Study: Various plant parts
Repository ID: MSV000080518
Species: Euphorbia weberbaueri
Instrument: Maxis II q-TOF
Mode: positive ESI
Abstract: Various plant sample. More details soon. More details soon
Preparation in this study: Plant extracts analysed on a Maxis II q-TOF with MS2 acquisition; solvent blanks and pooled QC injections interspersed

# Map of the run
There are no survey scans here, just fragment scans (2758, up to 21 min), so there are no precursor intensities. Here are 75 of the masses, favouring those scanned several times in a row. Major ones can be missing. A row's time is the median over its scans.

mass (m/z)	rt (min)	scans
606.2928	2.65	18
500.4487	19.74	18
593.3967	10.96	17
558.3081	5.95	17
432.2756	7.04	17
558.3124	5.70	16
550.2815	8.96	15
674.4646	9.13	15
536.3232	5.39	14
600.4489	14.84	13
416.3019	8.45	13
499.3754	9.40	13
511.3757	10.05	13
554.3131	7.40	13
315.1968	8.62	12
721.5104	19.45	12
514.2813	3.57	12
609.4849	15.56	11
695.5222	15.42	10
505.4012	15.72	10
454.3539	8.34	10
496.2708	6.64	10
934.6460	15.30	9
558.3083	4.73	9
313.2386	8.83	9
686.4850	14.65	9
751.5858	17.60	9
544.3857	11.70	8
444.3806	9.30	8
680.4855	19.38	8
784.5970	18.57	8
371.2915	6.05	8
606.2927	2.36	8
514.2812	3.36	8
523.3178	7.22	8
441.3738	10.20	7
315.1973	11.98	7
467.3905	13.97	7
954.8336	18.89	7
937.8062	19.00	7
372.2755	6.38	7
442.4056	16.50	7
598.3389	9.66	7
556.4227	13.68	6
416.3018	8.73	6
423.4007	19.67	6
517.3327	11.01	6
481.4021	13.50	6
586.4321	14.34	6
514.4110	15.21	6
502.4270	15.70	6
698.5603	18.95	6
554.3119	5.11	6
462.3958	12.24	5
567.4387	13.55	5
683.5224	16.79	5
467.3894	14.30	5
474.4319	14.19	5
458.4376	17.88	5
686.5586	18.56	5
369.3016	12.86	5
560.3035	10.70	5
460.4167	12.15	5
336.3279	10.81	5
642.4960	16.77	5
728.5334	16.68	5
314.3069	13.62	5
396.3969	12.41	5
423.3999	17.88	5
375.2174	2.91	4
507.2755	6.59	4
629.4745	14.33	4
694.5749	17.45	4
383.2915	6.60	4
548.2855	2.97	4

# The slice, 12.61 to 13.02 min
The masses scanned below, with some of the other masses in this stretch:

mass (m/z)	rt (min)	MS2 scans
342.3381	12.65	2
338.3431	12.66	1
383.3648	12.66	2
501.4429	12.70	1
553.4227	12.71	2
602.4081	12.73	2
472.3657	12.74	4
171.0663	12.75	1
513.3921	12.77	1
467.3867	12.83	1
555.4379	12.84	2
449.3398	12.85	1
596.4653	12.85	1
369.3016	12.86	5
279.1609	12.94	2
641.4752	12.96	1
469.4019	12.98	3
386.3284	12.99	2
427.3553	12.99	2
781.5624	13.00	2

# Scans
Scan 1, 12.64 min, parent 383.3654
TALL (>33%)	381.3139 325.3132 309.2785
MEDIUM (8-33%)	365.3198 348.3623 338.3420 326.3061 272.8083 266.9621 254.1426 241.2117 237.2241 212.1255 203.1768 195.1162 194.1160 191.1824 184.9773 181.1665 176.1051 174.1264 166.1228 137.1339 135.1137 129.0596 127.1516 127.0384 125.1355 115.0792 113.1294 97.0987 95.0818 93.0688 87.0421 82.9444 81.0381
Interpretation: Ion formula probably C23H47N2O2+. Another ion of the same compound would help confirm this. Some main peaks are unassigned, so the spectrum may be mixed.

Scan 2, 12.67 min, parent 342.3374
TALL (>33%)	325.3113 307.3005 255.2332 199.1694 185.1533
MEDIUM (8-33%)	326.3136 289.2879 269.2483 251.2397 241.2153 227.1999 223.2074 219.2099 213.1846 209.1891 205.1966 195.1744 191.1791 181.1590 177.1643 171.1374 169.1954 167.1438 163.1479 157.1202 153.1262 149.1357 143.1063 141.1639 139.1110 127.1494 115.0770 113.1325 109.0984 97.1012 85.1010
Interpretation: Ion formula C21H44NO2+; adduct and structure open. (p = 0.97).
Peak assignments:
m/z 85.1010 C6H13+
m/z 97.1012 C7H13+
m/z 113.1325 C8H17+
m/z 115.0770 C6H11O2+
m/z 127.1494 C9H19+
m/z 139.1110 C9H15O+
m/z 141.1639 C10H21+
m/z 143.1063 C8H15O2+
m/z 153.1262 C10H17O+
m/z 157.1202 C9H17O2+
m/z 163.1479 C12H19+
m/z 167.1438 C11H19O+
m/z 169.1954 C12H25+
m/z 171.1374 C10H19O2+
m/z 177.1643 C13H21+
m/z 181.1590 C12H21O+
m/z 185.1533 C11H21O2+
m/z 199.1694 C12H23O2+
m/z 213.1846 C13H25O2+
m/z 227.1999 C14H27O2+
m/z 241.2153 C15H29O2+
m/z 255.2332 C16H31O2+
m/z 269.2483 C17H33O2+
m/z 289.2879 C21H37+
m/z 307.3005 C21H39O+
m/z 325.3113 C21H41O2+

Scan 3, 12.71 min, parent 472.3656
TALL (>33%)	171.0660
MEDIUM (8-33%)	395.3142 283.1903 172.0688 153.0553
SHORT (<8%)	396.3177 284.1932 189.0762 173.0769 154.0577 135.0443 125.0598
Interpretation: Ion formula probably C26H50NO6+. (p = 0.69).
Peak assignments:
m/z 153.0553 C8H9O3+
m/z 171.0660 C8H11O4+
m/z 283.1903 C16H27O4+
m/z 395.3142 C24H43O4+

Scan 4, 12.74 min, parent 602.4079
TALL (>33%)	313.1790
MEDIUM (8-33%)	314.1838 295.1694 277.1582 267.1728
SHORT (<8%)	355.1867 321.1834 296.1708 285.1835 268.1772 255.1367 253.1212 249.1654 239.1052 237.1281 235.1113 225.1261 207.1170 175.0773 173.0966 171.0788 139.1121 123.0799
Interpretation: Ranked ion formulas (unconfirmed): C35H56NO7+, score 0.17.

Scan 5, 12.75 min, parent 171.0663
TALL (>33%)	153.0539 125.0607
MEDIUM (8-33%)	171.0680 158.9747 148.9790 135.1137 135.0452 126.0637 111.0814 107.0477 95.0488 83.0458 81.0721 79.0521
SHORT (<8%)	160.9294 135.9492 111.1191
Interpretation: C8H11O4+; most likely C8H10O4 as [M+H]+. No structure assigned. (p = 0.90).
Peak assignments:
m/z 95.0488 C6H7O+
m/z 107.0477 C7H7O+
m/z 125.0607 C7H9O2+
m/z 135.0452 C8H7O2+
m/z 153.0539 C8H9O3+

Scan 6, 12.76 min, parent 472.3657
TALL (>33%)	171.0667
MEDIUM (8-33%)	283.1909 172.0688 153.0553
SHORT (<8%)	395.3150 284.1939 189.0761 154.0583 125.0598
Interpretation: Ion formula probably C26H50NO6+. (p = 0.69).
Peak assignments:
m/z 153.0553 C8H9O3+
m/z 283.1909 C16H27O4+
m/z 395.3150 C24H43O4+

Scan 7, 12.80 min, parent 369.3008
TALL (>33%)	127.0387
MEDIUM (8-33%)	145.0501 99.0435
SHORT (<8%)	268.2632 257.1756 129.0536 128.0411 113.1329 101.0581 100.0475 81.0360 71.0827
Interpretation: C22H41O4+; most likely C22H40O4 as [M+H]+. No structure assigned. (p = 0.95). Class: Fatty Acyls.
Peak assignments:
m/z 99.0435 C5H7O2+
m/z 113.1329 C8H17+
m/z 127.0387 C6H7O3+
m/z 129.0536 C6H9O3+
m/z 145.0501 C6H9O4+

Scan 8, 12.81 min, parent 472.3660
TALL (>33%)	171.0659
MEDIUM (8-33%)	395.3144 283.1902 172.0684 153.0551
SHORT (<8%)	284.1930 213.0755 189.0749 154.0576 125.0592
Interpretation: Ion formula probably C26H50NO6+. (p = 0.69).
Peak assignments:
m/z 153.0551 C8H9O3+
m/z 171.0659 C8H11O4+
m/z 283.1902 C16H27O4+
m/z 395.3144 C24H43O4+

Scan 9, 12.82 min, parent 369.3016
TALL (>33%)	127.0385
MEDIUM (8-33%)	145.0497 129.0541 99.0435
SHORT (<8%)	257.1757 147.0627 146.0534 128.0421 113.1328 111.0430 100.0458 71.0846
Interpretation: Ion formula probably C22H41O4+. This scan alone may not settle the call. (p = 0.71).
Peak assignments:
m/z 99.0435 C5H7O2+
m/z 113.1328 C8H17+
m/z 127.0385 C6H7O3+
m/z 129.0541 C6H9O3+
m/z 145.0497 C6H9O4+
m/z 257.1757 C14H25O4+

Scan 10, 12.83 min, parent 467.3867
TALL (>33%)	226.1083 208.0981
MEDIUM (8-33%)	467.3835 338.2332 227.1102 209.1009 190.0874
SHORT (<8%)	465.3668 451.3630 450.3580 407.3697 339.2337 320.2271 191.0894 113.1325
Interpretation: Ion formula probably C32H51O2+. This scan alone may not settle the call. Some main peaks are unassigned, so the spectrum may be mixed.

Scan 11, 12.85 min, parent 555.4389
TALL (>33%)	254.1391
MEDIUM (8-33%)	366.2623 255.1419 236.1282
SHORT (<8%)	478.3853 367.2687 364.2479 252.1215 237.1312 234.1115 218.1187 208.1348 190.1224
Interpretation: Ion formula probably C31H59N2O6+. (p = 0.51).
Peak assignments:
m/z 236.1282 C13H18NO3+
m/z 254.1391 C13H20NO4+
m/z 366.2623 C21H36NO4+

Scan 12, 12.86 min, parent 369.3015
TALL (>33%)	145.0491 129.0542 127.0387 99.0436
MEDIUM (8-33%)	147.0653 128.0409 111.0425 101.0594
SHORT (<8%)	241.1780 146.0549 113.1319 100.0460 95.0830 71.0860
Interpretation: Ion formula probably C22H41O4+. This scan alone may not settle the call. (p = 0.77).
Peak assignments:
m/z 71.0860 C5H11+
m/z 99.0436 C5H7O2+
m/z 101.0594 C5H9O2+
m/z 111.0425 C6H7O2+
m/z 113.1319 C8H17+
m/z 127.0387 C6H7O3+
m/z 129.0542 C6H9O3+
m/z 145.0491 C6H9O4+
m/z 147.0653 C6H11O4+
m/z 241.1780 C14H25O3+

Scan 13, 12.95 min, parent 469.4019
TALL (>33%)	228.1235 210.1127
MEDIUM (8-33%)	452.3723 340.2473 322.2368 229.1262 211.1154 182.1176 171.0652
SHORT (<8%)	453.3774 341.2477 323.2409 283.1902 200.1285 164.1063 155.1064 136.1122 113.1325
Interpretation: C27H53N2O4+; most likely C27H49NO4 as [M+NH4]+. No structure assigned. (p = 0.75).
Peak assignments:
m/z 113.1325 C8H17+
m/z 136.1122 C9H14N+
m/z 164.1063 C10H14NO+
m/z 171.0652 C8H11O4+
m/z 182.1176 C10H16NO2+
m/z 210.1127 C11H16NO3+
m/z 228.1235 C11H18NO4+
m/z 340.2473 C19H34NO4+
m/z 452.3723 C27H50NO4+

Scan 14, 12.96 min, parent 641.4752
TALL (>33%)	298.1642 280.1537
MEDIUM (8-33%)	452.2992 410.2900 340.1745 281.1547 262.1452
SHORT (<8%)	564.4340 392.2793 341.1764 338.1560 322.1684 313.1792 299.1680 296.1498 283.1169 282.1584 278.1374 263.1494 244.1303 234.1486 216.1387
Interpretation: Ion formula probably C35H65N2O8+. (p = 0.53).
Peak assignments:
m/z 234.1486 C14H20NO2+
m/z 262.1452 C15H20NO3+
m/z 278.1374 C15H20NO4+
m/z 280.1537 C15H22NO4+
m/z 298.1642 C15H24NO5+
m/z 340.1745 C17H26NO6+
m/z 392.2793 C23H38NO4+
m/z 410.2900 C23H40NO5+
m/z 452.2992 C25H42NO6+

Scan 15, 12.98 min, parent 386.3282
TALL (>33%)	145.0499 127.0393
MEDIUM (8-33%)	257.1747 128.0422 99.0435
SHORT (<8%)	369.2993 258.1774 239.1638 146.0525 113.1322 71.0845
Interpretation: C22H44NO4+; most likely C22H40O4 as [M+NH4]+. No structure assigned. (p = 0.98).
Peak assignments:
m/z 99.0435 C5H7O2+
m/z 113.1322 C8H17+
m/z 127.0393 C6H7O3+
m/z 145.0499 C6H9O4+
m/z 257.1747 C14H25O4+
m/z 369.2993 C22H41O4+

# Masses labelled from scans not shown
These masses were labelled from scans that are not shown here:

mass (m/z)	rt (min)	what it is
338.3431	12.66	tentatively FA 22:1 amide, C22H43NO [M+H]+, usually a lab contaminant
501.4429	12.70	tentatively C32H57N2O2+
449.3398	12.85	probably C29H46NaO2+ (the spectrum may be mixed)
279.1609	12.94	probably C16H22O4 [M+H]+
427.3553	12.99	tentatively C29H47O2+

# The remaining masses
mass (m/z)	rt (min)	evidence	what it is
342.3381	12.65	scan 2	C21H44NO2+
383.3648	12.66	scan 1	tentatively C23H47N2O2+ (the spectrum may be mixed)
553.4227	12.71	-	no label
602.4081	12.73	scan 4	no label
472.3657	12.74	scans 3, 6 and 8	tentatively C26H50NO6+
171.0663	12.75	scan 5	probably C8H10O4 [M+H]+
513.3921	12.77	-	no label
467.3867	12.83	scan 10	tentatively C32H51O2+ (the spectrum may be mixed)
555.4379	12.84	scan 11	tentatively C31H59N2O6+
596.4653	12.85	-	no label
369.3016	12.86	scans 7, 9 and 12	probably C22H40O4 [M+H]+
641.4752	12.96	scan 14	tentatively C35H65N2O8+
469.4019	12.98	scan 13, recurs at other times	probably C27H49NO4 [M+NH4]+ (perhaps background, or a peak's tail)
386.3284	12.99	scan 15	probably C22H40O4 [M+NH4]+
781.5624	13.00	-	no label